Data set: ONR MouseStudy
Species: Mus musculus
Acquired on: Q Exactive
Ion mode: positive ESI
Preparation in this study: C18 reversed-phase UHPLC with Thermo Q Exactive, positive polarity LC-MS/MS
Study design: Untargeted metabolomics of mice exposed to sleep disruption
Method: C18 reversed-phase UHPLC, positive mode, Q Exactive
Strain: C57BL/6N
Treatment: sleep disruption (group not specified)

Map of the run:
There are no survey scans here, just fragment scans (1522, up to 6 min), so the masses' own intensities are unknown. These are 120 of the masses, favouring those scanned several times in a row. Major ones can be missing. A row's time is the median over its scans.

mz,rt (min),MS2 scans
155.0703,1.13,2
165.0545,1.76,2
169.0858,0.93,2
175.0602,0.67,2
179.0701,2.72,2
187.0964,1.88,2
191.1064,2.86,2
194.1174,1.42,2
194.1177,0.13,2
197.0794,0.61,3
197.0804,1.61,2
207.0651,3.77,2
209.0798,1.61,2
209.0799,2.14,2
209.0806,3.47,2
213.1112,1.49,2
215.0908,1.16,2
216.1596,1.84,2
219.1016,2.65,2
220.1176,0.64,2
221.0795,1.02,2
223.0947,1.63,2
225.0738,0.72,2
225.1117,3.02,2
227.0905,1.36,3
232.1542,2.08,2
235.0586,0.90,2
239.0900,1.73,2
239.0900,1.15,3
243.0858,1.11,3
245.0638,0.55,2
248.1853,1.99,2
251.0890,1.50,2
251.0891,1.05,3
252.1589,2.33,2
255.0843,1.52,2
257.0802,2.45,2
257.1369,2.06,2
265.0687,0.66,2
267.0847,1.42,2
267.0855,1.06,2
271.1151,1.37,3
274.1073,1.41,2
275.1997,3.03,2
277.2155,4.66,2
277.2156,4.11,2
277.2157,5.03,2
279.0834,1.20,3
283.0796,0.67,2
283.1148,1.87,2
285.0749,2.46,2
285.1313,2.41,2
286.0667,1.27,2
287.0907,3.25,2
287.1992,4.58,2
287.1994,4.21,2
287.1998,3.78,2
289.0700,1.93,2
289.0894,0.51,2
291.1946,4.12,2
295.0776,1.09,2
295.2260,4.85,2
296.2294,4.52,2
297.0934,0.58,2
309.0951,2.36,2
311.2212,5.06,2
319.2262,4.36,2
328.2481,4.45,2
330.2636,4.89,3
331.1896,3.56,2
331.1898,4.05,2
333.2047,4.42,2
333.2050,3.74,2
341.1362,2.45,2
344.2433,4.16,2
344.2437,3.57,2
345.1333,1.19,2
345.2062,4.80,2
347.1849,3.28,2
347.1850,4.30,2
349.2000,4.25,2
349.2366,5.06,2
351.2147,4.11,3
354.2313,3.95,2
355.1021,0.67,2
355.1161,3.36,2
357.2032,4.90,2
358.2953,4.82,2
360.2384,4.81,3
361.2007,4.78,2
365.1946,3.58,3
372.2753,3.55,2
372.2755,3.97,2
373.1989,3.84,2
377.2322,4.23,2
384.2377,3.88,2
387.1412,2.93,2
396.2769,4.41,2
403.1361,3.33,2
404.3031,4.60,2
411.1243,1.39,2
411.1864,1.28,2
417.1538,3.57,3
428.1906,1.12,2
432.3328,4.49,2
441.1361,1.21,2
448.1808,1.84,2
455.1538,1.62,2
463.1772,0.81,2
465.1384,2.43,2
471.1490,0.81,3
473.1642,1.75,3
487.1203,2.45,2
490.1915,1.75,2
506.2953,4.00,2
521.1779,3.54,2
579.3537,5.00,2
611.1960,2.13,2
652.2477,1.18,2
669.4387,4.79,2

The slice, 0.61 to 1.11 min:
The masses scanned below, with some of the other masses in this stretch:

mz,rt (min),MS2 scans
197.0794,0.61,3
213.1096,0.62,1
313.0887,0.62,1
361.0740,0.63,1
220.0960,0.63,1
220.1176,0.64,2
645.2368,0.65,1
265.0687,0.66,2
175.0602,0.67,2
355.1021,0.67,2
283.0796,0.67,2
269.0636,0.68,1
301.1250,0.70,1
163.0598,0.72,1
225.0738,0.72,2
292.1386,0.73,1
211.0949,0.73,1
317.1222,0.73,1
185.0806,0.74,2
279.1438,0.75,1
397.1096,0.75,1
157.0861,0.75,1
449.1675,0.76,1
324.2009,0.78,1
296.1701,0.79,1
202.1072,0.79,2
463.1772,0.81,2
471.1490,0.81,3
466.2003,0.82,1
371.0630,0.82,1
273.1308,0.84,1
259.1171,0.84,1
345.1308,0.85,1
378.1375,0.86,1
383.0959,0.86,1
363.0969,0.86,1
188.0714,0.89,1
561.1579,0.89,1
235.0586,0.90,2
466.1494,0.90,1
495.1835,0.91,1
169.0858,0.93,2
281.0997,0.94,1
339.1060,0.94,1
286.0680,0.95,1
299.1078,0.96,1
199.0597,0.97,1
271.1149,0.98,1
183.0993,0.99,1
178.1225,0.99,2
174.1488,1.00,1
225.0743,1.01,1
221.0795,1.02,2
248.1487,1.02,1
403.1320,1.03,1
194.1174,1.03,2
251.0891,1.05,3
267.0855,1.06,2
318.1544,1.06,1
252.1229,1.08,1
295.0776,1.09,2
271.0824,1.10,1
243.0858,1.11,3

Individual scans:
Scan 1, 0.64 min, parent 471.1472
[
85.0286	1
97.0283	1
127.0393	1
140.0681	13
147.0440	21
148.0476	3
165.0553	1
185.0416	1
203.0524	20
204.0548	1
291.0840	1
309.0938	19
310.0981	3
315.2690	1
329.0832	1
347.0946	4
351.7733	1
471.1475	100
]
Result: Ion C19H28NaO12+, likely [M+Na]+ of C19H28O12; structure open.
Assigned peaks: m/z 85.0286 C4H5O2+ | m/z 127.0393 C6H7O3+ | m/z 147.0440 C9H7O2+ | m/z 165.0553 C9H9O3+ | m/z 185.0416 C6H10NaO5+ | m/z 203.0524 C6H12NaO6+ | m/z 291.0840 C13H16NaO6+ (C6H12O6 lost) | m/z 309.0938 C13H18NaO7+ (C6H10O5 lost) | m/z 329.0832 C12H18NaO9+ (C7H10O3 lost) | m/z 347.0946 C12H20NaO10+ (C7H8O2 lost) | m/z 471.1475 precursor

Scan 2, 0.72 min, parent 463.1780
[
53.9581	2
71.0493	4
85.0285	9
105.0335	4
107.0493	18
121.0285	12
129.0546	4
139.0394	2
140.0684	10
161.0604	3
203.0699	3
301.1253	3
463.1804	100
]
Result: Losses from the precursor: C6H10O5 to 301.1253. By mass alone: 139.0394 C7H7O3+, 85.0285 C4H5O2+, 71.0493 C4H7O+.

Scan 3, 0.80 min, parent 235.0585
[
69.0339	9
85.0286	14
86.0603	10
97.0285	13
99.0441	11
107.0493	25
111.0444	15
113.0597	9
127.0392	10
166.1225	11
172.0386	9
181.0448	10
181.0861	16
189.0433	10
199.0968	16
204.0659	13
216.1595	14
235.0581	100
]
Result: By mass alone: 127.0392 C6H7O3+, 111.0444 C6H7O2+, 107.0493 C7H7O+, 86.0603 C4H8NO+, 85.0286 C4H5O2+, 69.0339 C4H5O+.

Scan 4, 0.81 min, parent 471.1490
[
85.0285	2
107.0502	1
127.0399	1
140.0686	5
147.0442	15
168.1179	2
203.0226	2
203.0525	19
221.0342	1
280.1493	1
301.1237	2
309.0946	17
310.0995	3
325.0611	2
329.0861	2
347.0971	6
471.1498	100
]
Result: Ion C19H28NaO12+, likely [M+Na]+ of C19H28O12; structure open. Likely class: Organooxygen compounds.
Assigned peaks: m/z 85.0285 C4H5O2+ | m/z 127.0399 C6H7O3+ | m/z 147.0442 C9H7O2+ | m/z 203.0525 C6H12NaO6+ | m/z 309.0946 C13H18NaO7+ (C6H10O5 lost) | m/z 347.0971 C14H19O10+ (C5H9NaO2 lost) | m/z 471.1498 precursor

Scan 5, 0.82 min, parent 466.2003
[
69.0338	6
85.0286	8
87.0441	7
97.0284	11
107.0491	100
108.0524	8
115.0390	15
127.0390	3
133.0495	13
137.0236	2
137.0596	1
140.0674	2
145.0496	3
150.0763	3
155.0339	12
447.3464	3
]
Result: Ranked ion formulas (unconfirmed): C30H28NO4+, score 0.69; C22H32N3O6S+, score 0.26. If right, neutral C30H27NO4, [M+H]+. Under C30H28NO4+: assigned product ions: 155.0339 C7H7O4+, 133.0495 C5H9O4+, 115.0390 C5H7O3+, 107.0491 C7H7O+, 97.0284 C5H5O2+, 87.0441 C4H7O2+, 85.0286 C4H5O2+, 69.0338 C4H5O+.

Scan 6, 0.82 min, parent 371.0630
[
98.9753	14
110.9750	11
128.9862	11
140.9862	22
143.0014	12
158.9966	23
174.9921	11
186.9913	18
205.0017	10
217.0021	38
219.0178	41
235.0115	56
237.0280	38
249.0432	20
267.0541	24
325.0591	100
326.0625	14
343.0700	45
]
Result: Reads as metal adduct ion.

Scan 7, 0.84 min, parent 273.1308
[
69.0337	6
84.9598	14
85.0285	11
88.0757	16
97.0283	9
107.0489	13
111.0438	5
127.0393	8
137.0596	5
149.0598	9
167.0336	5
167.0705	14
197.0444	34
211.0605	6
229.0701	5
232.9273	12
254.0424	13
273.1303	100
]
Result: By mass alone: 88.0757 C4H10NO+, 69.0337 C4H5O+.

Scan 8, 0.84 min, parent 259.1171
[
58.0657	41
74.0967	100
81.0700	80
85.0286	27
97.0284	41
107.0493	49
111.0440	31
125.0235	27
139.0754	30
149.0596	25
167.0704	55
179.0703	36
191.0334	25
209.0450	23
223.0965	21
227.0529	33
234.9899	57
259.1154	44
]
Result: Tentative composition C12H19O6+.
Assigned peaks: m/z 81.0700 C6H9+ (C6H10O6 lost) | m/z 85.0286 C4H5O2+ (C8H14O4 lost) | m/z 97.0284 C5H5O2+ (C7H14O4 lost) | m/z 107.0493 C7H7O+ (C5H12O5 lost) | m/z 111.0440 C6H7O2+ (C6H12O4 lost) | m/z 125.0235 C6H5O3+ (C6H14O3 lost) | m/z 139.0754 C8H11O2+ (C4H8O4 lost) | m/z 149.0596 C9H9O2+ | m/z 167.0704 C9H11O3+ (C3H8O3 lost) | m/z 179.0703 C10H11O3+ | m/z 223.0965 C12H15O4+ (2 H2O lost) | m/z 259.1154 precursor

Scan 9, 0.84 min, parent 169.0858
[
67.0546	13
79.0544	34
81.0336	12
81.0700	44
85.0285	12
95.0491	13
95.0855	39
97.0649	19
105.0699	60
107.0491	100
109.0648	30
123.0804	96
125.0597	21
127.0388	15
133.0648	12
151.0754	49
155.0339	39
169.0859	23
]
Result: Composition C9H13O3+; not identified further.
Assigned peaks: m/z 67.0546 C5H7+ (C4H6O3 lost) | m/z 79.0544 C6H7+ (C3H6O3 lost) | m/z 81.0336 C5H5O+ (C4H8O2 lost) | m/z 81.0700 C6H9+ (C3H4O3 lost) | m/z 85.0285 C4H5O2+ (C5H8O lost) | m/z 95.0491 C6H7O+ (C3H6O2 lost) | m/z 95.0855 C7H11+ (C2H2O3 lost) | m/z 97.0649 C6H9O+ (C3H4O2 lost) | m/z 105.0699 C8H9+ (CH2O2 + H2O lost) | m/z 107.0491 C7H7O+ (C2H6O2 lost) | m/z 109.0648 C7H9O+ (C2H4O2 lost) | m/z 123.0804 C8H11O+ (CH2O2 lost) | m/z 125.0597 C7H9O2+ (C2H4O lost) | m/z 127.0388 C6H7O3+ (C3H6 lost) | m/z 133.0648 C9H9O+ (2 H2O lost) | m/z 151.0754 C9H11O2+ (H2O lost) | m/z 169.0859 precursor

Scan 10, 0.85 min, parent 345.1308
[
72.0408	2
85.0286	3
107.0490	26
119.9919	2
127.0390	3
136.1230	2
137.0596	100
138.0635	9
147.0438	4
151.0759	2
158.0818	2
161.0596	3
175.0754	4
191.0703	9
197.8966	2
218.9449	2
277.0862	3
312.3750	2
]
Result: Ion C19H21O6+, likely [M+H]+ of C19H20O6; structure open.
Assigned peaks: m/z 107.0490 C7H7O+ | m/z 137.0596 C8H9O2+ | m/z 191.0703 C11H11O3+ (C8H10O3 lost)

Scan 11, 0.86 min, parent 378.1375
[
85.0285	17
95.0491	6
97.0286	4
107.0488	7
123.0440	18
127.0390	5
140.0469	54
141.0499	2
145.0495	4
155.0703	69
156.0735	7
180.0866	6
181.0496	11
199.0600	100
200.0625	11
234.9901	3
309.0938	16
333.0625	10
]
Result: [M+NH4]+ of C15H20O10: Glucosyringic acid, COc1cc(C(=O)O)cc(OC)c1OC1OC(CO)C(O)C(O)C1O, or an isomer much like it. Likely class: Tannins.
Candidates for C15H20O10 [M+NH4]+, with the chance of each: 0.40 Glucosyringic acid, COc1cc(C(=O)O)cc(OC)c1OC1OC(CO)C(O)C(O)C1O | 0.12 Benzoic acid + 1O, 2MeO, O-Hex, COc1cc(C(=O)OC2OC(CO)C(O)C(O)C2O)cc(OC)c1O | 0.48 none of these
Assigned peaks: m/z 85.0285 C4H5O2+ | m/z 95.0491 C6H7O+ | m/z 97.0286 C5H5O2+ | m/z 107.0488 C7H7O+ | m/z 123.0440 C7H7O2+ | m/z 127.0390 C6H7O3+ | m/z 140.0469 C7H8O3+• | m/z 145.0495 C6H9O4+ | m/z 155.0703 C8H11O3+ | m/z 180.0866 C6H14NO5+ (C9H10O5 lost) | m/z 181.0496 C9H9O4+ (C6H15NO6 lost) | m/z 199.0600 C9H11O5+ (C6H13NO5 lost)

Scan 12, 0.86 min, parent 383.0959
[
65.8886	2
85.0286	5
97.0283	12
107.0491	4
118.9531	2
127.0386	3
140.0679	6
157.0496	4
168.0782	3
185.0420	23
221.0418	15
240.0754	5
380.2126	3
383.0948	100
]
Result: Comes out with scan 11, and the two masses fit one molecule, C15H20O10, as [M+NH4]+ there and [M+Na]+ here. So this ion is probably C15H20NaO10+.
Assigned peaks: m/z 85.0286 C4H5O2+ | m/z 97.0283 C5H5O2+ | m/z 107.0491 C7H7O+ | m/z 127.0386 C6H7O3+ | m/z 157.0496 C7H9O4+ | m/z 168.0782 C9H12O3+• | m/z 185.0420 C6H10NaO5+ (C9H10O5 lost) | m/z 221.0418 C9H10NaO5+ (C6H10O5 lost) | m/z 383.0948 precursor

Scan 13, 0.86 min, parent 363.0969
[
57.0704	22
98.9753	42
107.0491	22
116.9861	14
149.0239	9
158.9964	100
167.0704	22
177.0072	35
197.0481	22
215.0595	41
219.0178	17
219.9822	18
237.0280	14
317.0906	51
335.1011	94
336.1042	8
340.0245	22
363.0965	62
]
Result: Losses from the precursor: CO to 335.1011, CH2O2 to 317.0906. By mass alone: 57.0704 C4H9+. Ranked ion formulas (unconfirmed): C11H25O9P2+, score 0.36.

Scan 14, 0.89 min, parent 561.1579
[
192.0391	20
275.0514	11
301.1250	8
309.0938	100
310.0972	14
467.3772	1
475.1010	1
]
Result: Ranked ion formulas (unconfirmed): C25H30NaO13+, score 0.60. If right, neutral C25H30O13, [M+Na]+. Under C25H30NaO13+: fragments: 309.0938 C13H18NaO7+, 301.1250 C12H22NaO7+, 275.0514 C12H12NaO6+.

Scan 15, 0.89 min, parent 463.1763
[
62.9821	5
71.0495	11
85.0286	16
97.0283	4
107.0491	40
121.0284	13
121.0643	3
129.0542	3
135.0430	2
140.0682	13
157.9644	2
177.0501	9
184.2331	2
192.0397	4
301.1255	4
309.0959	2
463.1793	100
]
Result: By mass alone: 85.0286 C4H5O2+, 71.0495 C4H7O+.

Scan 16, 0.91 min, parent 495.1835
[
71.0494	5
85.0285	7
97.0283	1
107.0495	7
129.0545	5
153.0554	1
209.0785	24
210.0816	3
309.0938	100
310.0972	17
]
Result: By mass alone: 107.0495 C7H7O+, 85.0285 C4H5O2+.

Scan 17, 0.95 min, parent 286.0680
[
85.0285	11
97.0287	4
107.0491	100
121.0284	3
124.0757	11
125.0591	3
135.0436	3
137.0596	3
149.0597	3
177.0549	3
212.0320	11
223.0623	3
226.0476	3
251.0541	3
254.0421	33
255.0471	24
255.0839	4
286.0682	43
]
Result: Tentative composition C13H13NNaO5+. Another ion of the same compound would help confirm this.
Assigned peaks: m/z 85.0285 C4H5O2+ | m/z 97.0287 C5H5O2+ (C8H8NNaO3 lost) | m/z 107.0491 C7H7O+ (C6H6NNaO4 lost) | m/z 124.0757 C7H10NO+ (C6H3NaO4 lost) | m/z 212.0320 C10H7NNaO3+ (C3H6O2 lost) | m/z 254.0421 C12H9NNaO4+ (CH4O lost) | m/z 286.0682 precursor

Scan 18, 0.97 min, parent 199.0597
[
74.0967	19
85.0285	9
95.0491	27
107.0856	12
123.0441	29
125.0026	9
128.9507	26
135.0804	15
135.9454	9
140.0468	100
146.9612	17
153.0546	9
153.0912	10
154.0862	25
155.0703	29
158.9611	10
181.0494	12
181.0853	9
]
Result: Composition C9H11O5+; not identified further.
Assigned peaks: m/z 85.0285 C4H5O2+ (C5H6O3 lost) | m/z 95.0491 C6H7O+ (C3H4O4 lost) | m/z 123.0441 C7H7O2+ (C2H4O3 lost) | m/z 140.0468 C7H8O3+• | m/z 153.0546 C8H9O3+ (CH2O2 lost) | m/z 155.0703 C8H11O3+ (CO2 lost) | m/z 181.0494 C9H9O4+ (H2O lost)

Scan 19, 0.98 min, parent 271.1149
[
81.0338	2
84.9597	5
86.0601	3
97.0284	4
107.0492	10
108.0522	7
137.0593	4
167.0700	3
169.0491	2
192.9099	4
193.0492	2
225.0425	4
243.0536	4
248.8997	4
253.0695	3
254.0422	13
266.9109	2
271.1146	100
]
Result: Reads as inorganic or metal-containing ion. A better scan would help confirm this.

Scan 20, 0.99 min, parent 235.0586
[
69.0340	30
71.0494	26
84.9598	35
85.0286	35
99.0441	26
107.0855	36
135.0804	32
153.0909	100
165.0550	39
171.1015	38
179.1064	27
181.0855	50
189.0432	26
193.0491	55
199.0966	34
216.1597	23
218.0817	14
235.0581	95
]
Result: Losses from the precursor: C2H2O to 193.0491. By mass alone: 107.0855 C8H11+, 85.0286 C4H5O2+, 71.0494 C4H7O+, 69.0340 C4H5O+.

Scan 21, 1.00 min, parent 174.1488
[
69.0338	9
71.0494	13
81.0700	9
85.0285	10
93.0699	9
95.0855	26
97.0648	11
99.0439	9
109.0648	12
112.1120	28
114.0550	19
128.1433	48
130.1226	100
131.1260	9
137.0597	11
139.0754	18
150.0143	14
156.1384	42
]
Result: Ion C9H20NO2+, likely [M+H]+ of C9H19NO2; structure open.
Assigned peaks: m/z 69.0338 C4H5O+ | m/z 71.0494 C4H7O+ (C5H13NO lost) | m/z 81.0700 C6H9+ | m/z 85.0285 C4H5O2+ | m/z 93.0699 C7H9+ | m/z 95.0855 C7H11+ | m/z 97.0648 C6H9O+ | m/z 112.1120 C7H14N+ (C2H6O2 lost) | m/z 128.1433 C8H18N+ (CH2O2 lost) | m/z 130.1226 C7H16NO+ (C2H4O lost) | m/z 156.1384 C9H18NO+ (H2O lost)

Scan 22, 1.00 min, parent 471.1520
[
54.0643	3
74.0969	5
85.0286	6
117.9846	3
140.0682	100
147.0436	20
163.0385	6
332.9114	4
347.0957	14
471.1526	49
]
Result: By mass alone: 85.0286 C4H5O2+, 74.0969 C4H12N+.

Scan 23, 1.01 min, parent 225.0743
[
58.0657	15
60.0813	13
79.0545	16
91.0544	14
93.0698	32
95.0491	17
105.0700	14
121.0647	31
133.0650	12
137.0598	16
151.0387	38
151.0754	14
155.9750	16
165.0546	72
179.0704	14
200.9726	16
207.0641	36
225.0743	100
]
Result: Tentative composition C11H13O5+. The call may need more than this one scan.
Assigned peaks: m/z 79.0545 C6H7+ (C5H6O5 lost) | m/z 91.0544 C7H7+ (C4H6O5 lost) | m/z 93.0698 C7H9+ (C4H4O5 lost) | m/z 95.0491 C6H7O+ (C5H6O4 lost) | m/z 105.0700 C8H9+ (C3H4O5 lost) | m/z 121.0647 C8H9O+ (C3H4O4 lost) | m/z 133.0650 C9H9O+ (C2H4O4 lost) | m/z 137.0598 C8H9O2+ (C3H4O3 lost) | m/z 151.0387 C8H7O3+ (C3H6O2 lost) | m/z 151.0754 C9H11O2+ (C2H2O3 lost) | m/z 165.0546 C9H9O3+ (C2H4O2 lost) | m/z 179.0704 C10H11O3+ (CH2O2 lost) | m/z 207.0641 C11H11O4+ (H2O lost) | m/z 225.0743 precursor

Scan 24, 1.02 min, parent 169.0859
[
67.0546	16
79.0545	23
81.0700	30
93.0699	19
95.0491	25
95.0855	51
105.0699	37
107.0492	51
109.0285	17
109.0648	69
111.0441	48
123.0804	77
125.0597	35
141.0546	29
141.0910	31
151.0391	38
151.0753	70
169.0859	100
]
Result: Composition C9H13O3+; not identified further.
Assigned peaks: m/z 67.0546 C5H7+ (C4H6O3 lost) | m/z 79.0545 C6H7+ (C3H6O3 lost) | m/z 81.0700 C6H9+ (C3H4O3 lost) | m/z 93.0699 C7H9+ (C2H4O3 lost) | m/z 95.0491 C6H7O+ (C3H6O2 lost) | m/z 95.0855 C7H11+ (C2H2O3 lost) | m/z 105.0699 C8H9+ (CH2O2 + H2O lost) | m/z 107.0492 C7H7O+ (C2H6O2 lost) | m/z 109.0285 C6H5O2+ (C3H8O lost) | m/z 109.0648 C7H9O+ (C2H4O2 lost) | m/z 111.0441 C6H7O2+ (C3H6O lost) | m/z 123.0804 C8H11O+ (CH2O2 lost) | m/z 125.0597 C7H9O2+ (C2H4O lost) | m/z 141.0546 C7H9O3+ (C2H4 lost) | m/z 141.0910 C8H13O2+ (CO lost) | m/z 151.0753 C9H11O2+ (H2O lost) | m/z 169.0859 precursor

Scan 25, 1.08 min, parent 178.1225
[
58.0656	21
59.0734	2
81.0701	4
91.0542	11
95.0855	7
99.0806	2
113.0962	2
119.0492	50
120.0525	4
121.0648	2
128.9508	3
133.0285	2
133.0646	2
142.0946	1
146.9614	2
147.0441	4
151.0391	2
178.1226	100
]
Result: Composition C11H16NO+; not identified further.
Candidates for C11H16NO [M]+, with the chance of each: 0.34 (3-formylphenyl)methyl-trimethylazanium, C[N+](C)(C)Cc1cccc(C=O)c1 | 0.27 (2-formylphenyl)methyl-trimethylazanium, C[N+](C)(C)Cc1ccccc1C=O | 0.16 trimethyl(phenacyl)azanium, C[N+](C)(C)CC(=O)c1ccccc1 | 0.04 (4-formylphenyl)methyl-trimethylazanium, C[N+](C)(C)Cc1ccc(C=O)cc1 | 0.19 none of these
Assigned peaks: m/z 58.0656 C3H8N+ (C8H8O lost) | m/z 81.0701 C6H9+ (C5H7NO lost) | m/z 91.0542 C7H7+ (C4H9NO lost) | m/z 95.0855 C7H11+ (C4H5NO lost) | m/z 99.0806 C6H11O+ (C5H5N lost) | m/z 119.0492 C8H7O+ (C3H9N lost) | m/z 178.1226 precursor

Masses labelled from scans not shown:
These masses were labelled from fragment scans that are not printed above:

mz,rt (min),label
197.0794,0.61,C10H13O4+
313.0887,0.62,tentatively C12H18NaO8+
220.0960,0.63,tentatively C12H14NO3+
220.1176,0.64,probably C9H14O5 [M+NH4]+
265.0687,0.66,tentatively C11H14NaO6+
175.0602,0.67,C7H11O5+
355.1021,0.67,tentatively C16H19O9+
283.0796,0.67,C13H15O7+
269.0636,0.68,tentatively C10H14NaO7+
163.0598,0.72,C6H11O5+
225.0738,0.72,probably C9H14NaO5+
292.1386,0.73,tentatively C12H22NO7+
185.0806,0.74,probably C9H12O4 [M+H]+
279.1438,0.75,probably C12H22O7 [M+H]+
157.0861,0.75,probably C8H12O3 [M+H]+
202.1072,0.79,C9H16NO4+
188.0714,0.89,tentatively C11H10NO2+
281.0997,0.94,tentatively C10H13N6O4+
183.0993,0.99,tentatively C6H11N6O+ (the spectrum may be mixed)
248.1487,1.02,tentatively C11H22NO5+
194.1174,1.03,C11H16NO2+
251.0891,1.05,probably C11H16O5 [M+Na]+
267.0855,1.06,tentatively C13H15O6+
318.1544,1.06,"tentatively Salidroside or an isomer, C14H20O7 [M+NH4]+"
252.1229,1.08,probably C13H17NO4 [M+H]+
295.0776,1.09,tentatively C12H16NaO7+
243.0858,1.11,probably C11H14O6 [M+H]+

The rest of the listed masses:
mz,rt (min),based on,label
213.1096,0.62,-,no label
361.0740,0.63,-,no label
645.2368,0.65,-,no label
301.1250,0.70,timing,probably [M+Na]+ of the molecule that gives 279.1438 (C12H22O7)
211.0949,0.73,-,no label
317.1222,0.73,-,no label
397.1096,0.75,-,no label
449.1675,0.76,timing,probably [M+H]+ of the molecule that gives 471.1490 (C19H28O12)
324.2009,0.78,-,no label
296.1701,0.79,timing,probably [M+NH4]+ of the molecule that gives 279.1438 (C12H22O7)
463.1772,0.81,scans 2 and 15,no label
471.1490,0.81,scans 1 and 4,probably C19H28O12 [M+Na]+
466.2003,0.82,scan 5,no label
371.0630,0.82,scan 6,probably a metal adduct ion
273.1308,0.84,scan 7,no label
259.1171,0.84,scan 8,tentatively C12H19O6+
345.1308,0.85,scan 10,probably C19H20O6 [M+H]+
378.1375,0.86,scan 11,"Glucosyringic acid or an isomer, C15H20O10 [M+NH4]+"
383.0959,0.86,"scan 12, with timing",probably [M+Na]+ of the molecule that gives 378.1375 (Glucosyringic acid or an isomer)
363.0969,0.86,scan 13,no label
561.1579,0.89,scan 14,no label
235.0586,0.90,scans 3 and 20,no label
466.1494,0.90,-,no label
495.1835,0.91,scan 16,no label
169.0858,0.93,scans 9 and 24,C9H13O3+
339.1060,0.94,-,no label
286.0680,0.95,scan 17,tentatively C13H13NNaO5+
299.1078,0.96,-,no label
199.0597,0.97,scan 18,C9H11O5+
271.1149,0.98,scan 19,probably an inorganic or metal-containing ion
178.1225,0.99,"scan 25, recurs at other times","C11H16NO+ (perhaps background, or a peak's tail)"
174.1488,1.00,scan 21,probably C9H19NO2 [M+H]+
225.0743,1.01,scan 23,tentatively C11H13O5+
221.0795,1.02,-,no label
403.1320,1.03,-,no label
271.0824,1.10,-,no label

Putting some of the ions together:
- At 0.75 min, 3 masses probably come from one molecule, C12H22O7: 279.1438 [M+H]+, 301.1250 [M+Na]+ and 296.1701 [M+NH4]+.
- At 0.81 min, 2 masses probably come from one molecule, C19H28O12: 471.1490 [M+Na]+ and 449.1675 [M+H]+.
- At 0.86 min, 2 masses probably come from one molecule, Glucosyringic acid or an isomer (C15H20O10): 378.1375 [M+NH4]+ and 383.0959 [M+Na]+.